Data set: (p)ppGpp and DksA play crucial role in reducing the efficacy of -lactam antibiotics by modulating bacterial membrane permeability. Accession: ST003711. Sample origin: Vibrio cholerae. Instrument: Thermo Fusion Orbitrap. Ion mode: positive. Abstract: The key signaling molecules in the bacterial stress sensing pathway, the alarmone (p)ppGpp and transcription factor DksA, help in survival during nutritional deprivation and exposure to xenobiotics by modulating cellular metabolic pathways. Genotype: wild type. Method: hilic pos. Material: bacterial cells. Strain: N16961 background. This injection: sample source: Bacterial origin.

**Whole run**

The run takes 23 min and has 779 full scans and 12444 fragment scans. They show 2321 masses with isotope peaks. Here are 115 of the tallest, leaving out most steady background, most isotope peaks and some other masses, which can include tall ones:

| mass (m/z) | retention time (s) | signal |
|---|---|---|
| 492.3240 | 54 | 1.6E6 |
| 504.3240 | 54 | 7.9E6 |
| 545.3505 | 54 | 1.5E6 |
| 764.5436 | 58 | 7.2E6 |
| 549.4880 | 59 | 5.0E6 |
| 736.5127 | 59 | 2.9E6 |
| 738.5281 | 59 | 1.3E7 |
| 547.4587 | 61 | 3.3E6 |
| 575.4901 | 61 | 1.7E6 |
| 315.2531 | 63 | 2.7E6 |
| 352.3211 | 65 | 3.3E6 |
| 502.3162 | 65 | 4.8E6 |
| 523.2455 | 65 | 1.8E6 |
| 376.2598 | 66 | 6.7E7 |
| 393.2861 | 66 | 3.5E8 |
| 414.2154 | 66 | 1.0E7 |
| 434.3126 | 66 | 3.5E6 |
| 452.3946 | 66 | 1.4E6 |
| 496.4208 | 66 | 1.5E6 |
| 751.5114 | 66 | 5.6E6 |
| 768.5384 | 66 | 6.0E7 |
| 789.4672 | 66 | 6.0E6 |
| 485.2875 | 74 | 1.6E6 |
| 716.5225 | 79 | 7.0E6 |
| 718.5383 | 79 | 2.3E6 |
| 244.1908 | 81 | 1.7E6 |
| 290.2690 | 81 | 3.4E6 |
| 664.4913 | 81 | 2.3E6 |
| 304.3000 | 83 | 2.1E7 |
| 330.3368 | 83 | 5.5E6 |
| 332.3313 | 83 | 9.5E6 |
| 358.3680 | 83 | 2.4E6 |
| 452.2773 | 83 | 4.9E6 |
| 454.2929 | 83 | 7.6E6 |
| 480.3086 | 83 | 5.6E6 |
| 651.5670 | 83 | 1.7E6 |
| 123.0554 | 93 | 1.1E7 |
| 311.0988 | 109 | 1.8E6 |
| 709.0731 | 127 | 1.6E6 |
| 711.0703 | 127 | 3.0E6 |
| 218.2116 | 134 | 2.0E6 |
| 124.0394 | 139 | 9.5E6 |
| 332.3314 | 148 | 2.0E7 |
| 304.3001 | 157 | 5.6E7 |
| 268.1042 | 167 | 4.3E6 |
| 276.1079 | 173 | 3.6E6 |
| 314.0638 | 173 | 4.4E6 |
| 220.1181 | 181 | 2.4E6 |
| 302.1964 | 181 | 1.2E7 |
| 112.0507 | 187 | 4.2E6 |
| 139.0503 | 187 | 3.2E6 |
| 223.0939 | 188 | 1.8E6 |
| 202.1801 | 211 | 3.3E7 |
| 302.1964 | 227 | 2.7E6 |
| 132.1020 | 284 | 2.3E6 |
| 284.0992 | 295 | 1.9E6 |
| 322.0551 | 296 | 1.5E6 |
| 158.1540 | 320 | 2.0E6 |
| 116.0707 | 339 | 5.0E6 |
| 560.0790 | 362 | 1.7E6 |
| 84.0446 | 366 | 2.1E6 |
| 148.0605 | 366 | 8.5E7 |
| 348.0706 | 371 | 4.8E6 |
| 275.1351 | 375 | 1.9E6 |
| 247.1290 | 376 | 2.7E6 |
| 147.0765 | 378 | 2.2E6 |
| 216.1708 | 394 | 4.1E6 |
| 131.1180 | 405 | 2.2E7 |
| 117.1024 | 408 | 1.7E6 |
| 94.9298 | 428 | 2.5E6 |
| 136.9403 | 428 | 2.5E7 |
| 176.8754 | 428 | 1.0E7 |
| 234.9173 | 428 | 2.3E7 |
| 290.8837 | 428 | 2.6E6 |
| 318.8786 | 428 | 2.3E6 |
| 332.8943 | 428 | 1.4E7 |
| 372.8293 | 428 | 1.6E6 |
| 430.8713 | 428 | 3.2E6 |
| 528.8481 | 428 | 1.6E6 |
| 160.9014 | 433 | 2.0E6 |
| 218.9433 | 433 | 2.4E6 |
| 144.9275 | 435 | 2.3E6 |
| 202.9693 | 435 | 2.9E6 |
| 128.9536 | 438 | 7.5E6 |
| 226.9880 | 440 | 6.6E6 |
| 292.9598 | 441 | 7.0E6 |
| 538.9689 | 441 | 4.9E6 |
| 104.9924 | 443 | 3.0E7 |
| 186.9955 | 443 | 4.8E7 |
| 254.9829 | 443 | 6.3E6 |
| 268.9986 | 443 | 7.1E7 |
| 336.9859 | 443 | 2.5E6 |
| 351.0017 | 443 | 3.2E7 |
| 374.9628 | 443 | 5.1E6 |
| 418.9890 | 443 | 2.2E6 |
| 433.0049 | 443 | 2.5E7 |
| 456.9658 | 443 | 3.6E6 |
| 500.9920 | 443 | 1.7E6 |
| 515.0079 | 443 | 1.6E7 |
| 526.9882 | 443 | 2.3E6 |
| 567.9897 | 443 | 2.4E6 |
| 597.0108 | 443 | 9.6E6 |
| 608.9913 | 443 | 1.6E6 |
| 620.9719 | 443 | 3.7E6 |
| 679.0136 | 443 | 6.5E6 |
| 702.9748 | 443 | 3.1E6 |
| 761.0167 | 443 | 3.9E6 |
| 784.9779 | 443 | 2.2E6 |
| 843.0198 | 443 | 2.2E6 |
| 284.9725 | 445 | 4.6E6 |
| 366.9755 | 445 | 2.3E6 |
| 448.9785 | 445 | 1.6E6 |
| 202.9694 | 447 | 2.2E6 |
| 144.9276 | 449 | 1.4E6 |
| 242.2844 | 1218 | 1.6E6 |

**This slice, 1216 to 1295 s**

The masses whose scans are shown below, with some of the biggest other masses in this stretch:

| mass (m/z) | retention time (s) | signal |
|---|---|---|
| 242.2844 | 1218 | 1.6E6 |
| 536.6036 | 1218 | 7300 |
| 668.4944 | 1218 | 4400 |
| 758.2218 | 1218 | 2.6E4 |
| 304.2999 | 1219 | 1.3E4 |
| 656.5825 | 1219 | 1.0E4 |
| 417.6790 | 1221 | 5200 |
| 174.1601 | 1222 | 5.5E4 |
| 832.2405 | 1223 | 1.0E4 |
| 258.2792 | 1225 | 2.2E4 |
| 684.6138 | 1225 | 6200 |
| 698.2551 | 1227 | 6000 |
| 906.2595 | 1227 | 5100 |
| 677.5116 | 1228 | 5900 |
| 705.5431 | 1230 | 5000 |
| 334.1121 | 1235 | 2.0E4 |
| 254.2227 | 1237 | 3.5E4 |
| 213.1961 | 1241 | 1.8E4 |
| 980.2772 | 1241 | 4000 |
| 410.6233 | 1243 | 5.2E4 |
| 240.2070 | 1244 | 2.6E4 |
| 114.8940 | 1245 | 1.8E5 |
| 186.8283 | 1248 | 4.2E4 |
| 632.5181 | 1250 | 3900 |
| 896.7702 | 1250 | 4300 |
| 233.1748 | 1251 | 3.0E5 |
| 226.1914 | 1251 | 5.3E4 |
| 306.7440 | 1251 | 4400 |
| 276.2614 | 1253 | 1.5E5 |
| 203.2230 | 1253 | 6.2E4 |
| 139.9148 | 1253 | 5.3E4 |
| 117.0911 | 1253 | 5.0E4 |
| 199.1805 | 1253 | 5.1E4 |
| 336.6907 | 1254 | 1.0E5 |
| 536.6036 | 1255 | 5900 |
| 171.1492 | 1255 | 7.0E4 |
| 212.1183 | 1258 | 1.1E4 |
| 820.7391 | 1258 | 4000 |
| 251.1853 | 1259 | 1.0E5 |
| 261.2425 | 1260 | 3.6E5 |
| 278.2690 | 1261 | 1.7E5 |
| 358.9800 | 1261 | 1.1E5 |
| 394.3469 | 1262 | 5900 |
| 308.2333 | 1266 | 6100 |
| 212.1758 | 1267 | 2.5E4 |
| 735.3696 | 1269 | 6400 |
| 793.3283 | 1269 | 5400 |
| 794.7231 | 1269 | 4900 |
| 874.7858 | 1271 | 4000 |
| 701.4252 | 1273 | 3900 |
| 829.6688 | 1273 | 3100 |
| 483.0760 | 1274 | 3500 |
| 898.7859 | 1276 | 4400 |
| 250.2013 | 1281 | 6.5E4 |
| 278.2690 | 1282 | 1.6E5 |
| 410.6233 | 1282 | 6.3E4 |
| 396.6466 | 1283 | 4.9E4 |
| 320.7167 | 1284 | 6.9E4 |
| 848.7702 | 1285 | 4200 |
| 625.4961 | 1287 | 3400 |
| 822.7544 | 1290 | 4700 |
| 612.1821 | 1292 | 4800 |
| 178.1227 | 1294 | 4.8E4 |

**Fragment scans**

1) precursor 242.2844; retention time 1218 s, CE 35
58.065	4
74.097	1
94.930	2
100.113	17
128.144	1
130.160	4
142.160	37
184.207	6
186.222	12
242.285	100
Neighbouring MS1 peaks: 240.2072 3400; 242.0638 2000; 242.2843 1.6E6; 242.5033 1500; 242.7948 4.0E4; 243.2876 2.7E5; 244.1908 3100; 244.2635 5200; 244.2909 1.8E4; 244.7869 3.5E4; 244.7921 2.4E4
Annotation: [M]+ of Tetrabutylammonium (C16H36N); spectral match. CCCC[N+](CCCC)(CCCC)CCCC. Class: Organic nitrogen compounds / Organonitrogen compounds.
Peaks: 74.097 C4H12N+ | 100.113 C6H14N+ | 128.144 C8H18N+ | 130.160 C8H20N+ | 142.160 C9H20N+ | 184.207 C12H26N+ | 186.222 C12H28N+ | 242.285 C16H36N+ precursor

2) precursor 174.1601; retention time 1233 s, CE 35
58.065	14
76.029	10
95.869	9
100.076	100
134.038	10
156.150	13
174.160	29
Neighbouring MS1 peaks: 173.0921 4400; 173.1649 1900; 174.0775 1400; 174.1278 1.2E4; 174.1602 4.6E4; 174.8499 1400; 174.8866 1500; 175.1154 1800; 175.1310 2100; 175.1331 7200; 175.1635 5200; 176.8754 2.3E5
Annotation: Likely formula C8H19N3O ([M+H]+, ion C8H20N3O+). Estimated probability 0.96. Class: Carboxylic acids and derivatives.
Structure candidates for C8H19N3O [M+H]+, most likely first: N-[3-(3-aminopropylamino)propyl]acetamide, CC(=O)NCCCNCCCN, p=62% | none of these, p=38%
Peaks: 58.065 C3H8N+ | 100.076 C5H10NO+ | 156.150 C8H18N3+ | 174.160 C8H20N3O+ precursor

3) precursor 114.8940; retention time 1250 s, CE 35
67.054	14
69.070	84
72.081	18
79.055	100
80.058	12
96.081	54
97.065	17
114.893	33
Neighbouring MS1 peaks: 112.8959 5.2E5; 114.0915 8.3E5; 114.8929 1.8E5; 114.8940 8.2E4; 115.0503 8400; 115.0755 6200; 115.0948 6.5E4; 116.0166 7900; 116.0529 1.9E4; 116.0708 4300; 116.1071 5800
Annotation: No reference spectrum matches. No formula scored well.

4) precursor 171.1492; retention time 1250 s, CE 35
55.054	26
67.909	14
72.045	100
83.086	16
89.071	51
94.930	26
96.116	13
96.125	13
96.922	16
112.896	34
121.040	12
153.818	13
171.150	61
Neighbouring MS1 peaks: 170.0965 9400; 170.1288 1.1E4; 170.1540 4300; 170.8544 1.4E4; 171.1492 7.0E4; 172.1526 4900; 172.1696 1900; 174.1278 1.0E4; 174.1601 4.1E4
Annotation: Likely formula C9H18N2O ([M+H]+, ion C9H19N2O+). A better scan would help confirm this. Estimated probability 0.89.
Structure candidates for C9H18N2O [M+H]+, most likely first: 3-Cyclohexyl-1,1-dimethylurea, CN(C)C(=O)NC1CCCCC1, p=35% | none of these, p=65%
Peaks: 55.054 C4H7+ | 72.045 C3H6NO+ | 83.086 C6H11+ | 89.071 C3H9N2O+ | 171.150 C9H19N2O+ precursor

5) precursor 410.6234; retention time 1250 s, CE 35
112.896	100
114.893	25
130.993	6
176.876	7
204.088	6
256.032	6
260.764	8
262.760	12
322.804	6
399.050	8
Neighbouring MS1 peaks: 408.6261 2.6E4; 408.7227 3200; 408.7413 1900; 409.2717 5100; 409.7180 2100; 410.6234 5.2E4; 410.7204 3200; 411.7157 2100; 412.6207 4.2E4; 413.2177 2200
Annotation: Reads as inorganic or metal-containing ion. A better scan would help confirm this. Estimated probability 0.78.

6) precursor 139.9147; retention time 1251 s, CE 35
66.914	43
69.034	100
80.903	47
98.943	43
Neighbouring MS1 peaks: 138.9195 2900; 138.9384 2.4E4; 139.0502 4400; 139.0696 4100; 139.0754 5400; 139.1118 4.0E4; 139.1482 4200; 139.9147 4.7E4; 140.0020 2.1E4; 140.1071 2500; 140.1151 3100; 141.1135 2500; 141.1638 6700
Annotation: Reads as inorganic or metal-containing ion. Estimated probability 0.65.

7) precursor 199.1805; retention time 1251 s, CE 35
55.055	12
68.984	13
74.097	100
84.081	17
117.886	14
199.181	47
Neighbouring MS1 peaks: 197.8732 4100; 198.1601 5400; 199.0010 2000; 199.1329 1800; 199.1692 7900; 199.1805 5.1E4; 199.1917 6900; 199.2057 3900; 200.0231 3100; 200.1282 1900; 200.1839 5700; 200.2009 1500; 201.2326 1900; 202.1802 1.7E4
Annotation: Ion formula probably C11H23N2O+. Estimated probability 0.89.
Structure candidates for C11H22N2O [M+H]+, most likely first: 1-butyl-3-cyclohexylurea, CCCCNC(=O)NC1CCCCC1, p=28% | 3-cyclohexyl-1,1-diethylurea, CCN(CC)C(=O)NC1CCCCC1, p=11% | N,N-diethyl-3-(2-methylprop-2-enylamino)propanamide, C=C(C)CNCCC(=O)N(CC)CC, p=4% | none of these, p=57%
Peaks: 55.055 C4H7+ | 74.097 C4H12N+ | 84.081 C5H10N+ | 199.181 C11H23N2O+ precursor

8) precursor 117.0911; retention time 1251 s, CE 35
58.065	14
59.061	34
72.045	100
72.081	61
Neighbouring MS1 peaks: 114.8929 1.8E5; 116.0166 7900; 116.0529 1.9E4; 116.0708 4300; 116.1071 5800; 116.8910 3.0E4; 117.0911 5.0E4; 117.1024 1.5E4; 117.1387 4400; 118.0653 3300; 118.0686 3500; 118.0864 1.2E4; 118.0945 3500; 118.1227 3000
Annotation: Likely formula C6H12O2 ([M+H]+, ion C6H13O2+). Some main peaks are unassigned, so the spectrum may be mixed. The spectrum may be mixed.

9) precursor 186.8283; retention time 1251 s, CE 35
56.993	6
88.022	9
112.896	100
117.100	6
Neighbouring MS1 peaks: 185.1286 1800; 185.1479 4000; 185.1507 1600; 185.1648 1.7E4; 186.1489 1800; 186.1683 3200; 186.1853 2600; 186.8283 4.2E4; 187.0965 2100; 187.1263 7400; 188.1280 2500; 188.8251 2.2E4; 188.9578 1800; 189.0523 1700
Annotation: Reads as inorganic or metal-containing ion. A better scan would help confirm this. Estimated probability 0.78.

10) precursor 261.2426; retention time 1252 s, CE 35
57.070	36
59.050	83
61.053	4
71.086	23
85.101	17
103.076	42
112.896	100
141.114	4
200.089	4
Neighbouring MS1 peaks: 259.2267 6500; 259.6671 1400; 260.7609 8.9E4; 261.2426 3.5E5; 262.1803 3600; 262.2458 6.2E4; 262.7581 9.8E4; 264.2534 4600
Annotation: Likely formula C15H32O3 ([M+H]+, ion C15H33O3+). Estimated probability 0.96. Class: Organooxygen compounds.
Structure candidates for C15H32O3 [M+H]+, most likely first: 1-[2-(2-methoxyethoxy)ethoxy]decane, CCCCCCCCCCOCCOCCOC, p=45% | none of these, p=55%
Peaks: 57.070 C4H9+ | 59.050 C3H7O+ | 71.086 C5H11+ | 85.101 C6H13+ | 103.076 C5H11O2+

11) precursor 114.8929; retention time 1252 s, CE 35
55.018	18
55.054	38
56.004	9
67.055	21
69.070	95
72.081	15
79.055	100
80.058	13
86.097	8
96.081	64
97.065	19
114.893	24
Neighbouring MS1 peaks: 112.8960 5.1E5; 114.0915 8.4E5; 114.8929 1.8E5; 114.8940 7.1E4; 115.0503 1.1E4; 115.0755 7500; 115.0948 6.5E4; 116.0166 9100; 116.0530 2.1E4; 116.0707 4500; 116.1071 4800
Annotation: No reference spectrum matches. No formula scored well.

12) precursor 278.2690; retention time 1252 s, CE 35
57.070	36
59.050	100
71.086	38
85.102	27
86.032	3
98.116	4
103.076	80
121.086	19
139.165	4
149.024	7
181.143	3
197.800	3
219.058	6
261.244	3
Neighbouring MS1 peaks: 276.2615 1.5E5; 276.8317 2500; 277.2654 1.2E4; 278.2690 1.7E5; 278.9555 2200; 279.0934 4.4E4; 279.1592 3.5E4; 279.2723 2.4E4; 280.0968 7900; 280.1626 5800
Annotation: [M+NH4]+ of C15H32O3; a weak lead is 1-[2-(2-methoxyethoxy)ethoxy]decane, CCCCCCCCCCOCCOCCOC or something close to it. Estimated probability 0.52. Class: Organooxygen compounds.
Peaks: 57.070 C4H9+ | 59.050 C3H7O+ | 71.086 C5H11+ | 85.102 C6H13+ | 103.076 C5H11O2+ | 121.086 C5H13O3+

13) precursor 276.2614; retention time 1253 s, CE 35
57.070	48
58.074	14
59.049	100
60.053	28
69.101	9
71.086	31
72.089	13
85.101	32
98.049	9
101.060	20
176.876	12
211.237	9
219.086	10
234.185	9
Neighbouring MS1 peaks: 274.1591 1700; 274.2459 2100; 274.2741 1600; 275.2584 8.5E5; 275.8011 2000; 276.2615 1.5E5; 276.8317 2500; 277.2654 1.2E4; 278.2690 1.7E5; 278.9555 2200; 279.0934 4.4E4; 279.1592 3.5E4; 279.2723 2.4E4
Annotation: Likely formula C16H34O3 ([M+H]+, ion C16H35O3+). What was isolated is the M+1 isotope of that ion. Estimated probability 0.92.

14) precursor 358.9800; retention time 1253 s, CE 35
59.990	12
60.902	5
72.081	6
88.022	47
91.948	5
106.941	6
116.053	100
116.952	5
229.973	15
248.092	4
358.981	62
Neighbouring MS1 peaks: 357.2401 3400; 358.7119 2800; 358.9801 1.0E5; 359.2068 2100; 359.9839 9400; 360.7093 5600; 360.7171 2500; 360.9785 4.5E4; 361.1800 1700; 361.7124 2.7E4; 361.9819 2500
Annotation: Likely aluminium adduct ion: AlC15H8O7S+. Estimated probability 0.62.

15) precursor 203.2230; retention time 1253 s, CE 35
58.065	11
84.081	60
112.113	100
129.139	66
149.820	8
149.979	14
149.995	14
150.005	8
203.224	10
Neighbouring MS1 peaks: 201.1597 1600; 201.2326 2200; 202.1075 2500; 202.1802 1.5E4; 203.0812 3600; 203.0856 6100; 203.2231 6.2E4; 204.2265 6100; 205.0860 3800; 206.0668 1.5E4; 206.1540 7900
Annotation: [M+H]+ of C10H26N4: Spermine, NCCCNCCCCNCCCN. Estimated probability 0.91. Class: Organonitrogen compounds.
Structure candidates for C10H26N4 [M+H]+, most likely first: Spermine, NCCCNCCCCNCCCN, p=91% | none of these, p=9%
Peaks: 58.065 C3H8N+ | 84.081 C5H10N+ | 129.139 C7H17N2+ | 203.224 C10H27N4+ precursor

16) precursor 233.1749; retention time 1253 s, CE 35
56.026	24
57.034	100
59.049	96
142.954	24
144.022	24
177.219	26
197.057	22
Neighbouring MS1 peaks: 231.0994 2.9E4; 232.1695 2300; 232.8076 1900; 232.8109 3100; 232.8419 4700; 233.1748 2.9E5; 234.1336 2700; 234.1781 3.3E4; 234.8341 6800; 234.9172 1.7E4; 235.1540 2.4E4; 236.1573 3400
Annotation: Ion formula probably C12H25O4+. Estimated probability 0.88.
Structure candidates, most likely first: Tetrapropylene glycol, CC(O)COC(C)COC(C)COC(C)CO as [M+H-H2O]+, p=14% | 3-[3-(3-prop-2-enoxypropoxy)propoxy]propan-1-ol, C=CCOCCCOCCCOCCCO as [M+H]+, p=5% | none of these, p=81%
Peaks: 57.034 C3H5O+ | 59.049 C3H7O+

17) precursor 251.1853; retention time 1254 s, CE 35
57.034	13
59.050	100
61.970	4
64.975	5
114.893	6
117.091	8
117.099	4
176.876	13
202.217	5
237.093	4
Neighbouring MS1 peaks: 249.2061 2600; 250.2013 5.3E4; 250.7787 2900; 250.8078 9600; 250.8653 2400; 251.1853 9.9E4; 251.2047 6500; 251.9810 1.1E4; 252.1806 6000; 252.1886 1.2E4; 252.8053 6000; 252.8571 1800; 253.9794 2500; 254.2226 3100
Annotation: Tentatively Tetrapropylene glycol, CC(O)COC(C)COC(C)COC(C)CO (C12H26O5, [M+H]+). A better scan would help confirm this. Estimated probability 0.59.
Structure candidates for C12H26O5 [M+H]+, most likely first: Tetrapropylene glycol, CC(O)COC(C)COC(C)COC(C)CO, p=59% | CC(O)COC(C)COCC(C)OCC(C)O, p=4% | none of these, p=37%
Peaks: 57.034 C3H5O+ | 59.050 C3H7O+ | 117.091 C6H13O2+

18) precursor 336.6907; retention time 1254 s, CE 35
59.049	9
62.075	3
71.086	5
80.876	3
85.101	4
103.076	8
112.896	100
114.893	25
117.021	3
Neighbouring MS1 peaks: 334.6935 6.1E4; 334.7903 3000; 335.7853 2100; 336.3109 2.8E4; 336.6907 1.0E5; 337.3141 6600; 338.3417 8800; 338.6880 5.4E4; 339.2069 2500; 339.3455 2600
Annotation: Reads as inorganic or metal-containing ion. Estimated probability 0.80.

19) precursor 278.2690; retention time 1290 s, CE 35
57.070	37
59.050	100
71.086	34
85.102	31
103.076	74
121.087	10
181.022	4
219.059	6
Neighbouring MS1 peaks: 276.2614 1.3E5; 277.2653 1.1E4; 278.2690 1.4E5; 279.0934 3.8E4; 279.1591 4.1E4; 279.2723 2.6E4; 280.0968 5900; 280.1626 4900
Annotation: [M+NH4]+ of C15H32O3; a weak lead is 1-[2-(2-methoxyethoxy)ethoxy]decane, CCCCCCCCCCOCCOCCOC or something close to it. Estimated probability 0.52. Class: Organooxygen compounds.
Peaks: 57.070 C4H9+ | 59.050 C3H7O+ | 71.086 C5H11+ | 85.102 C6H13+ | 103.076 C5H11O2+ | 121.087 C5H13O3+

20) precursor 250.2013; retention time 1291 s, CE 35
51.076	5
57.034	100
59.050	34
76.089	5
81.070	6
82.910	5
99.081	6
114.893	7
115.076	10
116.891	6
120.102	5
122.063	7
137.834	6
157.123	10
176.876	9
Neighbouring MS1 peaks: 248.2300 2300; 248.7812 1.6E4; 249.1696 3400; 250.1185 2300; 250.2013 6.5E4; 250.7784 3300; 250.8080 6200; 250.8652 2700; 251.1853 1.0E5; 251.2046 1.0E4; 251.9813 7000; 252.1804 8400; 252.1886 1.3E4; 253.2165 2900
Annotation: Ion formula probably C12H28NO4+. Estimated probability 0.67.
Structure candidates for C12H24O4 [M+NH4]+, most likely first: C=CCOCC(C)OCC(C)OCC(C)O, p=31% | 2-[2-(2-prop-2-enoxypropoxy)propoxy]propan-1-ol, C=CCOC(C)COC(C)COC(C)CO, p=5% | none of these, p=64%
Peaks: 57.034 C3H5O+ | 59.050 C3H7O+ | 81.070 C6H9+ | 99.081 C6H11O+ | 115.076 C6H11O2+ | 157.123 C9H17O2+

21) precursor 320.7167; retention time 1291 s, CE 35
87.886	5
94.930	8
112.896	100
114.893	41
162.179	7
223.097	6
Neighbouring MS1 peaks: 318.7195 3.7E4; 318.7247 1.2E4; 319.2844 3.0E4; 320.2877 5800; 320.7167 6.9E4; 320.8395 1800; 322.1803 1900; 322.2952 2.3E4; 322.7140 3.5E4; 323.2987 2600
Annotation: Reads as inorganic or metal-containing ion. A better scan would help confirm this. Estimated probability 0.78.

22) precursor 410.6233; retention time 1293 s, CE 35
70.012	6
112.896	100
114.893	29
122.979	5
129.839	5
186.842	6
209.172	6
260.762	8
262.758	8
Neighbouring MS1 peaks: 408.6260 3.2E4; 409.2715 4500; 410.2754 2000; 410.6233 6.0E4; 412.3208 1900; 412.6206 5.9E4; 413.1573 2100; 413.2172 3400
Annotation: Reads as inorganic or metal-containing ion. A better scan would help confirm this. Estimated probability 0.78.

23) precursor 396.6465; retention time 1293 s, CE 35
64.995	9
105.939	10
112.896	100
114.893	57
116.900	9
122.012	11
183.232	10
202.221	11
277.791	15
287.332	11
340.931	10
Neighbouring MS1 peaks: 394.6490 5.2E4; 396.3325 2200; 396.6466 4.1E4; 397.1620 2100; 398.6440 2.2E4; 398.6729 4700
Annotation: Reads as inorganic or metal-containing ion. Estimated probability 0.65.

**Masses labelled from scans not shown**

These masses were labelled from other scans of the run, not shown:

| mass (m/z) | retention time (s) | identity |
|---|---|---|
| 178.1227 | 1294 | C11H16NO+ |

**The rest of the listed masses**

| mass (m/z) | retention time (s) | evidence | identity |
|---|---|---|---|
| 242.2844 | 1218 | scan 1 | putatively Tetrabutylammonium, C16H36N [M]+, usually a lab contaminant |
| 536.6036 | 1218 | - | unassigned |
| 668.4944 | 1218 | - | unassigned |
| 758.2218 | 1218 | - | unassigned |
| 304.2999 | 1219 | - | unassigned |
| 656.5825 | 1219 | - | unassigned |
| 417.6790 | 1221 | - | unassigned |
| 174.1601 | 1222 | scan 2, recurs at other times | probably C8H19N3O [M+H]+ (perhaps background, or a peak's tail) |
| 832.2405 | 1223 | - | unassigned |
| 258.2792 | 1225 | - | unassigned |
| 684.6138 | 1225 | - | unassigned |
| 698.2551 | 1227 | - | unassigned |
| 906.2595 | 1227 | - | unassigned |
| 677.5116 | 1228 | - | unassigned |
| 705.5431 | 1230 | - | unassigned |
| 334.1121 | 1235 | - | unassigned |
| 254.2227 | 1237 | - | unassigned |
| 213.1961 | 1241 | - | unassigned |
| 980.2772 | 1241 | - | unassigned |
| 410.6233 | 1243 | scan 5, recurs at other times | probably an inorganic or metal-containing ion (perhaps background, or a peak's tail) |
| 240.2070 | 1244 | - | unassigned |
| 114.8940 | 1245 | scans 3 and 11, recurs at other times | unassigned (perhaps background, or a peak's tail) |
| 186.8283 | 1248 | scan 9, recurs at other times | probably an inorganic or metal-containing ion (perhaps background, or a peak's tail) |
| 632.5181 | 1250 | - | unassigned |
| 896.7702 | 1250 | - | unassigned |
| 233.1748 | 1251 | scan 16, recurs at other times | tentatively C12H25O4+ (perhaps background, or a peak's tail) |
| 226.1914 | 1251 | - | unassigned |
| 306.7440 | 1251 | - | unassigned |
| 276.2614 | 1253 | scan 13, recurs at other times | perhaps an isotope peak of C16H35O3+ (perhaps background, or a peak's tail) |
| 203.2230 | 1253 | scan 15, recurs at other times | Spermine, C10H26N4 [M+H]+ (perhaps background, or a peak's tail) |
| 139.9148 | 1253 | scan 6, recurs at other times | probably an inorganic or metal-containing ion (perhaps background, or a peak's tail) |
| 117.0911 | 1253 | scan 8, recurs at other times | probably C6H12O2 [M+H]+ (the spectrum may be mixed) (perhaps background, or a peak's tail) |
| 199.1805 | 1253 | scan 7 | tentatively C11H23N2O+ |
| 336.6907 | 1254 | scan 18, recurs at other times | probably an inorganic or metal-containing ion (perhaps background, or a peak's tail) |
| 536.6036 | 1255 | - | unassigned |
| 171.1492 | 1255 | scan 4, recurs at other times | probably C9H18N2O [M+H]+ (perhaps background, or a peak's tail) |
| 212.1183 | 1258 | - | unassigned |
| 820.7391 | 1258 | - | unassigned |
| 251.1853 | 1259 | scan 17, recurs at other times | tentatively Tetrapropylene glycol, C12H26O5 [M+H]+, usually a lab contaminant (perhaps background, or a peak's tail) |
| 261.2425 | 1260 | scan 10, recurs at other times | probably C15H32O3 [M+H]+ (perhaps background, or a peak's tail) |
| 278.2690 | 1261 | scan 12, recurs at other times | tentatively 1-[2-(2-methoxyethoxy)ethoxy]decane or an isomer, C15H32O3 [M+NH4]+, usually a lab contaminant (perhaps background, or a peak's tail) |
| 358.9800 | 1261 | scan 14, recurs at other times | probably an aluminium adduct ion (perhaps background, or a peak's tail) |
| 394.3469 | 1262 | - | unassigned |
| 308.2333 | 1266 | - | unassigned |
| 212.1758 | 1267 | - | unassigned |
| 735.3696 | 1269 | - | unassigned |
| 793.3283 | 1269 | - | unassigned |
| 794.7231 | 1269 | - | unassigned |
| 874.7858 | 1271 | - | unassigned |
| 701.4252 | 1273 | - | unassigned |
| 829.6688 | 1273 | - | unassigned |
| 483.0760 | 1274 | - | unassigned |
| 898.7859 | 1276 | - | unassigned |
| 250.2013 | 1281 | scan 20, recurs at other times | tentatively C12H28NO4+ (perhaps background, or a peak's tail) |
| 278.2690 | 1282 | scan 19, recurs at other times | tentatively 1-[2-(2-methoxyethoxy)ethoxy]decane or an isomer, C15H32O3 [M+NH4]+, usually a lab contaminant (perhaps background, or a peak's tail) |
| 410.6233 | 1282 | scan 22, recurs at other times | probably an inorganic or metal-containing ion (perhaps background, or a peak's tail) |
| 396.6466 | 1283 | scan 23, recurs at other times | probably an inorganic or metal-containing ion (perhaps background, or a peak's tail) |
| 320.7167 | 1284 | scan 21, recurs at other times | probably an inorganic or metal-containing ion (perhaps background, or a peak's tail) |
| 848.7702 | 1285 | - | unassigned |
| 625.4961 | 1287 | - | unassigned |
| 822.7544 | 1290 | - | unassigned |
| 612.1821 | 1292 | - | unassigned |